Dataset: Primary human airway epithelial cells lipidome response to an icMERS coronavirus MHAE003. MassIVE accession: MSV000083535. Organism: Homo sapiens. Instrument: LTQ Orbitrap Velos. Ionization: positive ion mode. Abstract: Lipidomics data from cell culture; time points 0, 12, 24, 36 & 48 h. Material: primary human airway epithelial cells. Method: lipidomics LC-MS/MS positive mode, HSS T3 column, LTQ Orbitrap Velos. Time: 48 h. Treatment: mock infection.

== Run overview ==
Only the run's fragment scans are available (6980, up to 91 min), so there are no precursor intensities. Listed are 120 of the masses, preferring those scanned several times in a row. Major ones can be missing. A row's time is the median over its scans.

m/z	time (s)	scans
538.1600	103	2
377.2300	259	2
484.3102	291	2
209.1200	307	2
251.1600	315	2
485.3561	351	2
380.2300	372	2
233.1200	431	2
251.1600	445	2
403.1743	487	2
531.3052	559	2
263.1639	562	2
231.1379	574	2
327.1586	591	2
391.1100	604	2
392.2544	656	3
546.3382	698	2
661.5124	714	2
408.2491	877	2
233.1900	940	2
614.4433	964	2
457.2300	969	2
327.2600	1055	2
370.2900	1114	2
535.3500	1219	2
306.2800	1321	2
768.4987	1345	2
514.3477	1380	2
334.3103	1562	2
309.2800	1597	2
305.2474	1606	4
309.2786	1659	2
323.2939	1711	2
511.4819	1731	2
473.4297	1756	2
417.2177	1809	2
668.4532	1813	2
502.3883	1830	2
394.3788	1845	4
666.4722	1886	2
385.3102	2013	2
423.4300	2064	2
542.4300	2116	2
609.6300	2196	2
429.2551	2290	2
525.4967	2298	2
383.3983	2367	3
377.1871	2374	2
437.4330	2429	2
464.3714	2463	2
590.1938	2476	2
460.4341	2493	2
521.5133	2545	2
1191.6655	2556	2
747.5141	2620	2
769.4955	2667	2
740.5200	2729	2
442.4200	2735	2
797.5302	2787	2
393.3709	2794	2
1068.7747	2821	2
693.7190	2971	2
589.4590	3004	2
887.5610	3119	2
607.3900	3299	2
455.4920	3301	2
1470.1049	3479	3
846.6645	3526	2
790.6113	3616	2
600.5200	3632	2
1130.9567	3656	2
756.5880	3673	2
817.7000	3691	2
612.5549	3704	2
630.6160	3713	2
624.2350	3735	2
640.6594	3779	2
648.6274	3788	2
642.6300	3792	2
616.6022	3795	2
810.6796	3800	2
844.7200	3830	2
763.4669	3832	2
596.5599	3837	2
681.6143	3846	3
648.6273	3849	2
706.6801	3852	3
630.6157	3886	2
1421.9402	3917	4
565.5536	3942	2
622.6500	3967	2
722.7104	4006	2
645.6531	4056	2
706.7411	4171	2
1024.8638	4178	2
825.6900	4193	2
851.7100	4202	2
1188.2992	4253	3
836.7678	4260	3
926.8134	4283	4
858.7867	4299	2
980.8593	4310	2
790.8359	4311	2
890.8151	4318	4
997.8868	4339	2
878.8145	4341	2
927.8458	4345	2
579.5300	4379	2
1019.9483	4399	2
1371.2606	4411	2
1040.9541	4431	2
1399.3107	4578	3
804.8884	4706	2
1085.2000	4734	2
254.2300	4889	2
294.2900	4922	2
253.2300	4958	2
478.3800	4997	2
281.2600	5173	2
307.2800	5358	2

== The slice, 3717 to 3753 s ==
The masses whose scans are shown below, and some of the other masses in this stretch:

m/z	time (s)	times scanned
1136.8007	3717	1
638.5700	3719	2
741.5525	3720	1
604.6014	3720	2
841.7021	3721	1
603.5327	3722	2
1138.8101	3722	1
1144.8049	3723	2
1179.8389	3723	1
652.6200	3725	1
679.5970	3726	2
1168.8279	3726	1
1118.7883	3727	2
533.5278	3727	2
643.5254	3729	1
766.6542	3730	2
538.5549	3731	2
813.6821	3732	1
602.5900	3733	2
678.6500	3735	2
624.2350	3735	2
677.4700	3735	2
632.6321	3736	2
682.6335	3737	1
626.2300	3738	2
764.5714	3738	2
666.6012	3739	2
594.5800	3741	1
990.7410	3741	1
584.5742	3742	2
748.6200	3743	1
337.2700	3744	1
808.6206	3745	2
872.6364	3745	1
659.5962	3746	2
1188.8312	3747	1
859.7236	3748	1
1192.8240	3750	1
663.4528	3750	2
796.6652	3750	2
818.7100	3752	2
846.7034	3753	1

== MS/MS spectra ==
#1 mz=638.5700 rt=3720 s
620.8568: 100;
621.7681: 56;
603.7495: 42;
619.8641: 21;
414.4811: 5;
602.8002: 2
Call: Ion formula probably C39H76NO5+. A better scan would help confirm this. Much of the strong signal is not assigned to this ion.

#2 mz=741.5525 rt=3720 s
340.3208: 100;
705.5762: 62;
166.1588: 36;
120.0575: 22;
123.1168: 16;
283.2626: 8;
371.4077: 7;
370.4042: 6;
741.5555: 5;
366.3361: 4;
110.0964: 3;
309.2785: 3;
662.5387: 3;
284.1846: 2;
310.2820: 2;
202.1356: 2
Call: Neutral losses: HCl to 705.5762. Fragments with one fitting formula: 166.1588 C11H20N+, 123.1168 C9H15+. No confident formula. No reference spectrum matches.

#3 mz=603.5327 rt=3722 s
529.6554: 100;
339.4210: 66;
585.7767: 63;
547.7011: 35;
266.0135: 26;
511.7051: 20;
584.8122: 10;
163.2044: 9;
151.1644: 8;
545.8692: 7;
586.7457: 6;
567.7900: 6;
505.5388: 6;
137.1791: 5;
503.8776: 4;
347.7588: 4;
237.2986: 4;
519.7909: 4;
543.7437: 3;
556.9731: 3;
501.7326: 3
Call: Composition C39H71O4+; not identified further. A better scan would help confirm this.

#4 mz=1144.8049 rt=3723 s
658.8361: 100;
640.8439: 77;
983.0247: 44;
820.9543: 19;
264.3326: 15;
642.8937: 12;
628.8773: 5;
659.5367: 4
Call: Ion formula probably C62H114NO17+. A better scan would help confirm this.

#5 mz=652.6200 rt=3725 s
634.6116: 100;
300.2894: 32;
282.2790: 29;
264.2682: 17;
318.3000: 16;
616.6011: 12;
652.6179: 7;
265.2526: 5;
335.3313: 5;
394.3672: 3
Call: Tentatively the lipid Cer 41:1;O3 (C41H81NO4, [M+H]+).
Assigned peaks:
- m/z 264.2682 C18H34N+
- m/z 265.2526 C18H33O+
- m/z 282.2790 C18H36NO+
- m/z 300.2894 C18H38NO2+
- m/z 318.3000 C18H40NO3+
- m/z 335.3313 C23H43O+
- m/z 616.6011 C41H78NO2+ (loss of 2 H2O)
- m/z 634.6116 C41H80NO3+ (loss of H2O)
- m/z 652.6179 C41H82NO4+ (precursor)

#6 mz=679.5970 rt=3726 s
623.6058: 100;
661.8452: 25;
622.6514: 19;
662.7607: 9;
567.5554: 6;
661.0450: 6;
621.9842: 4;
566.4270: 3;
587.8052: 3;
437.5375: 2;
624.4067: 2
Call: Reads as inorganic or metal-containing ion.

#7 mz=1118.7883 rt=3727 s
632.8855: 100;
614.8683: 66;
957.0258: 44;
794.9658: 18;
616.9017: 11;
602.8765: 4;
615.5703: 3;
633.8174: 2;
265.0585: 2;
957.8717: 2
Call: Composition C60H112NO17+; not identified further. A better scan would help confirm this. Much of the strong signal is not assigned to this ion.

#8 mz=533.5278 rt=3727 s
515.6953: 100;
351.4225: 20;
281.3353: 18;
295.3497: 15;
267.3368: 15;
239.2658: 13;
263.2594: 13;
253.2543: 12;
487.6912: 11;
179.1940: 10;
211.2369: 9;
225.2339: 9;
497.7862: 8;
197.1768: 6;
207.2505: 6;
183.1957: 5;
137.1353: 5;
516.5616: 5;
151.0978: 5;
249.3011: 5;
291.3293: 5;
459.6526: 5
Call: Composition C36H69O2+; not identified further. A better scan would help confirm this. Much of the strong signal is not assigned to this ion.

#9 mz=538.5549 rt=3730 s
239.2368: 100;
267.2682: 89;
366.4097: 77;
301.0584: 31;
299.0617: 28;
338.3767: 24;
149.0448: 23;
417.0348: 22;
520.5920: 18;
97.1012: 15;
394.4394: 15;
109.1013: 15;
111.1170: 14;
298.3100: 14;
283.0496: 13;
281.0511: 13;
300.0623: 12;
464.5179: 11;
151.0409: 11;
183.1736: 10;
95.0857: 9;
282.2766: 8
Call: Fragments with one fitting formula: 111.1170 C8H15+, 109.1013 C8H13+, 97.1012 C7H13+, 95.0857 C7H11+. No confident formula. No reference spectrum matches.

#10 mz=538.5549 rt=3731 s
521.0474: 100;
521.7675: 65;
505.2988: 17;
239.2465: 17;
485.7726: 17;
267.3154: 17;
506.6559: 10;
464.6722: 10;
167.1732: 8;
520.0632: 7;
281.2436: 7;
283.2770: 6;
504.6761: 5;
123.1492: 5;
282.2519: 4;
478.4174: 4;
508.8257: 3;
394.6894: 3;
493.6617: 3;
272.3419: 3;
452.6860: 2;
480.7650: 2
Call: Ion formula probably C35H72NO2+. A better scan would help confirm this.

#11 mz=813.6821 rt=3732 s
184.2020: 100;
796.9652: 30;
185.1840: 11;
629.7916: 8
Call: Ion formula probably C47H94N2O6P+. A better scan would help confirm this. Much of the strong signal is not assigned to this ion.

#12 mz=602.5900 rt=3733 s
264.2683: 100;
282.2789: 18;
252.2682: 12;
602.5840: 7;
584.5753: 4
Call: Candidate ion formulas, none certain: C40H76NO2+ 0.20. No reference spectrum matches.

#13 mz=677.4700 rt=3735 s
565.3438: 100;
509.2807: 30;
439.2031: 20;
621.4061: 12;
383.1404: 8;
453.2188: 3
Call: Ion formula probably C43H66O4P+.
Assigned peaks:
- m/z 383.1404 C22H24O4P+
- m/z 439.2031 C26H32O4P+
- m/z 509.2807 C31H42O4P+
- m/z 565.3438 C35H50O4P+
- m/z 621.4061 C39H58O4P+ (loss of C4H8)

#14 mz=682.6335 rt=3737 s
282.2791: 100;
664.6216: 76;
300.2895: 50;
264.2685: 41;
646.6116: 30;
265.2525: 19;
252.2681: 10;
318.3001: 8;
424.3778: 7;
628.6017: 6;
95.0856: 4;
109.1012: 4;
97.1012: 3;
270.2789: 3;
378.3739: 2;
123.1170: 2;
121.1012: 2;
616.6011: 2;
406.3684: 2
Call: Tentatively the lipid Cer 42:1;O4 (C42H83NO5, [M+H]+).
Assigned peaks:
- m/z 95.0856 C7H11+
- m/z 252.2681 C17H34N+
- m/z 264.2685 C18H34N+
- m/z 265.2525 C18H33O+
- m/z 282.2791 C18H36NO+
- m/z 300.2895 C18H38NO2+
- m/z 318.3001 C18H40NO3+
- m/z 424.3778 C26H50NO3+
- m/z 628.6017 C42H78NO2+ (loss of 3 H2O)
- m/z 646.6116 C42H80NO3+ (loss of 2 H2O)
- m/z 664.6216 C42H82NO4+ (loss of H2O)

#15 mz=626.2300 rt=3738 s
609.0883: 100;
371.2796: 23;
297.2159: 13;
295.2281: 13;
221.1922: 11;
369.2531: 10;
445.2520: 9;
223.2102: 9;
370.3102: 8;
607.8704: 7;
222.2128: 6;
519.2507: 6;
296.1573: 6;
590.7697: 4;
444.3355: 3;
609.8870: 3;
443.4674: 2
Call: Reads as siloxane background ion. A better scan would help confirm this.

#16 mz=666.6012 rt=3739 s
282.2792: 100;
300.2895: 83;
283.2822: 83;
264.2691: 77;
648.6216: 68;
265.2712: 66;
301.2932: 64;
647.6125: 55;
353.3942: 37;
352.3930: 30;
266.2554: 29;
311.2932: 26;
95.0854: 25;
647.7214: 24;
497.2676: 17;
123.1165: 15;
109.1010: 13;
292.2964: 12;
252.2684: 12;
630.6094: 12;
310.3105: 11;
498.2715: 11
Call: Ion formula probably C41H80NO5+. A better scan would help confirm this.

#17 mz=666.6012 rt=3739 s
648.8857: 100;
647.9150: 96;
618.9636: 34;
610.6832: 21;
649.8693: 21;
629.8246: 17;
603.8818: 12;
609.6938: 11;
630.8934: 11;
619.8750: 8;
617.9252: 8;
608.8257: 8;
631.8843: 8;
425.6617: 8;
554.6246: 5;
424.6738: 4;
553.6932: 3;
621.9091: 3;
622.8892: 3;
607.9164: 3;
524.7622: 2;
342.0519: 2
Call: Ion formula probably C41H80NO5+. A better scan would help confirm this.

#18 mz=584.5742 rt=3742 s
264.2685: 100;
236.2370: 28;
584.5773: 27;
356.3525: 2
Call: Ion formula probably C40H74NO+.
Assigned peaks:
- m/z 236.2370 C16H30N+
- m/z 264.2685 C18H34N+
- m/z 584.5773 C40H74NO+ (precursor)

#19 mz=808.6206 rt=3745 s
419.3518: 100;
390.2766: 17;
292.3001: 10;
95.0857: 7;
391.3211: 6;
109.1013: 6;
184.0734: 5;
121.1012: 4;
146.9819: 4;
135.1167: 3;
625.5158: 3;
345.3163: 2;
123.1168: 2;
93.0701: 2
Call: Ion formula probably C47H87NO7P+. Likely class: Glycerophospholipids.
Assigned peaks:
- m/z 95.0857 C7H11+
- m/z 109.1013 C8H13+
- m/z 184.0734 C5H15NO4P+
- m/z 292.3001 C20H38N+
- m/z 391.3211 C25H43O3+
- m/z 419.3518 C27H47O3+

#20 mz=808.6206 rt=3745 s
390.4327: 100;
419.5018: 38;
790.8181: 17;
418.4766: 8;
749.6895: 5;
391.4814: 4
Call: Ion formula probably C47H87NO7P+. A better scan would help confirm this. Much of the strong signal is not assigned to this ion.

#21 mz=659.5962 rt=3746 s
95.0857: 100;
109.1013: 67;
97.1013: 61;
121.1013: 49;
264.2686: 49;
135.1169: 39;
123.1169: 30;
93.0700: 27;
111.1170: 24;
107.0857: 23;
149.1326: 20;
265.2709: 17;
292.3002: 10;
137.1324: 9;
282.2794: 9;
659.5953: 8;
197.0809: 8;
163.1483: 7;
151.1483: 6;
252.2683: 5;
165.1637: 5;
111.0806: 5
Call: C43H79O4+; most likely C43H80O5 as [M+H-H2O]+. No structure assigned.
Assigned peaks:
- m/z 93.0700 C7H9+
- m/z 95.0857 C7H11+
- m/z 97.1013 C7H13+
- m/z 107.0857 C8H11+
- m/z 109.1013 C8H13+
- m/z 111.0806 C7H11O+
- m/z 111.1170 C8H15+
- m/z 121.1013 C9H13+
- m/z 123.1169 C9H15+
- m/z 135.1169 C10H15+
- m/z 137.1324 C10H17+
- m/z 149.1326 C11H17+
- m/z 151.1483 C11H19+
- m/z 163.1483 C12H19+
- m/z 165.1637 C12H21+
- m/z 197.0809 C10H13O4+
- m/z 659.5953 C43H79O4+ (precursor)

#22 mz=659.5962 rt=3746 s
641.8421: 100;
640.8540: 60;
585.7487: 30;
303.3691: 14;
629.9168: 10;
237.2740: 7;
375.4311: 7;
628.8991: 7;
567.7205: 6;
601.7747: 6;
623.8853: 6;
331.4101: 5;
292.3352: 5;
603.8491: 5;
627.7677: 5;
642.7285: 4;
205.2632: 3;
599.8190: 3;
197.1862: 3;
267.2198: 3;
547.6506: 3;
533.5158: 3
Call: Composition C43H79O4+; not identified further. A better scan would help confirm this.

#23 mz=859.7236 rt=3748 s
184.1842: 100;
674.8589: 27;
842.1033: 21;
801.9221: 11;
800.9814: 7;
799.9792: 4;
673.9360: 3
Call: Ion formula probably C49H100N2O7P+. A better scan would help confirm this. Much of the strong signal is not assigned to this ion.

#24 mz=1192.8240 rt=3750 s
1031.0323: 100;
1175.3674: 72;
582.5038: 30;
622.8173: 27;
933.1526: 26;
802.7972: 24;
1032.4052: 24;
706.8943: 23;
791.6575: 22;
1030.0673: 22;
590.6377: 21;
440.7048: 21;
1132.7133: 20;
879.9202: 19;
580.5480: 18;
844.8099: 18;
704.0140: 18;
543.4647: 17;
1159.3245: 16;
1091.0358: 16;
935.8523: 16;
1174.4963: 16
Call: Ion formula probably C60H110N11O13+.

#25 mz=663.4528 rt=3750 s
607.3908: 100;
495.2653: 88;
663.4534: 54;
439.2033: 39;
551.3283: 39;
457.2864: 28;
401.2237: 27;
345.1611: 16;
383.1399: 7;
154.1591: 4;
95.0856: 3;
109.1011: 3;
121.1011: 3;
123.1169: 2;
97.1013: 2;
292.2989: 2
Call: Likely Tris(2,4-di-tert-butylphenyl)phosphate, CC(C)(C)c1ccc(OP(=O)(Oc2ccc(C(C)(C)C)cc2C(C)(C)C)Oc2ccc(C(C)(C)C)cc2C(C)(C)C)c(C(C)(C)C)c1 (C42H63O4P, [M+H]+). Likely class: Organic phosphoric acids and derivatives.
Ranked candidates for C42H63O4P [M+H]+:
- Tris(2,4-di-tert-butylphenyl)phosphate, CC(C)(C)c1ccc(OP(=O)(Oc2ccc(C(C)(C)C)cc2C(C)(C)C)Oc2ccc(C(C)(C)C)cc2C(C)(C)C)c(C(C)(C)C)c1: 0.76
- tris(3,5-ditert-butylphenyl) phosphate, CC(C)(C)c1cc(OP(=O)(Oc2cc(C(C)(C)C)cc(C(C)(C)C)c2)Oc2cc(C(C)(C)C)cc(C(C)(C)C)c2)cc(C(C)(C)C)c1: 0.04
- none of these: 0.20
Assigned peaks:
- m/z 383.1399 C22H24O4P+
- m/z 401.2237 C24H34O3P+
- m/z 439.2033 C26H32O4P+
- m/z 457.2864 C28H42O3P+
- m/z 495.2653 C30H40O4P+
- m/z 551.3283 C34H48O4P+
- m/z 607.3908 C38H56O4P+ (loss of C4H8)
- m/z 663.4534 C42H64O4P+ (precursor)

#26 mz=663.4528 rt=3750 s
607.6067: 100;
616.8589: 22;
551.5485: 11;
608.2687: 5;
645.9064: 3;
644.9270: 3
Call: Ion formula probably C42H64O4P+. A better scan would help confirm this. Much of the strong signal is not assigned to this ion.

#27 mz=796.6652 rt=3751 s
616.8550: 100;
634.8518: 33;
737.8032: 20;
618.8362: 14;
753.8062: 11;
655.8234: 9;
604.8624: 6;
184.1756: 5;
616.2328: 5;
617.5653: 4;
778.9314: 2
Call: Composition C47H90NO8+; not identified further. A better scan would help confirm this. Much of the strong signal is not assigned to this ion.

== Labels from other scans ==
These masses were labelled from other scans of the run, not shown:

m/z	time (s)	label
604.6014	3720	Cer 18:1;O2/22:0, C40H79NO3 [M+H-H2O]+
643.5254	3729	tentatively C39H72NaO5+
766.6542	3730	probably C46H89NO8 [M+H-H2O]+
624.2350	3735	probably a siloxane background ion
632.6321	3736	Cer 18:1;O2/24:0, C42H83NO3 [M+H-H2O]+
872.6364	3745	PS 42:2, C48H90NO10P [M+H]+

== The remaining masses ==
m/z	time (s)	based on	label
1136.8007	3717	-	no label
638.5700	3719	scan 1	tentatively C39H76NO5+ (the spectrum may be mixed)
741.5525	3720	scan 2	no label
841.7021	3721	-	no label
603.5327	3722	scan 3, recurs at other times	probably C39H71O4+ (perhaps background, or a peak's tail)
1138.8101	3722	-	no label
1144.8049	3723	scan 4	tentatively C62H114NO17+
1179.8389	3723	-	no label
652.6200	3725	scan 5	tentatively Cer 41:1;O3, C41H81NO4 [M+H]+
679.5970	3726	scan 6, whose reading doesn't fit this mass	no label
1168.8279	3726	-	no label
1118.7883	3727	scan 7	probably C60H112NO17+ (the spectrum may be mixed)
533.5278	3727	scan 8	probably C36H69O2+ (the spectrum may be mixed)
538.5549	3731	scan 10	tentatively C35H72NO2+
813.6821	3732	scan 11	tentatively C47H94N2O6P+ (the spectrum may be mixed)
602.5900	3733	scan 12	no label
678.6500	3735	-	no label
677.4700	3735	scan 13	tentatively C43H66O4P+
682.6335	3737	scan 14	tentatively Cer 42:1;O4, C42H83NO5 [M+H]+
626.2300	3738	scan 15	probably a siloxane background ion
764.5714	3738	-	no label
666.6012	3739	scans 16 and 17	tentatively C41H80NO5+
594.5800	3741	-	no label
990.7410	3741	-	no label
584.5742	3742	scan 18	tentatively C40H74NO+
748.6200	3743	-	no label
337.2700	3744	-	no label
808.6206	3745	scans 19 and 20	tentatively C47H87NO7P+
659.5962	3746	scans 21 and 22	probably C43H80O5 [M+H-H2O]+
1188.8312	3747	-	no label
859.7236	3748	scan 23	tentatively C49H100N2O7P+ (the spectrum may be mixed)
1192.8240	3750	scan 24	tentatively C60H110N11O13+
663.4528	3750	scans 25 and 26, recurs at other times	likely Tris(2,4-di-tert-butylphenyl)phosphate, C42H63O4P [M+H]+, usually a lab contaminant (perhaps background, or a peak's tail)
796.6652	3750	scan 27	probably C47H90NO8+ (the spectrum may be mixed)
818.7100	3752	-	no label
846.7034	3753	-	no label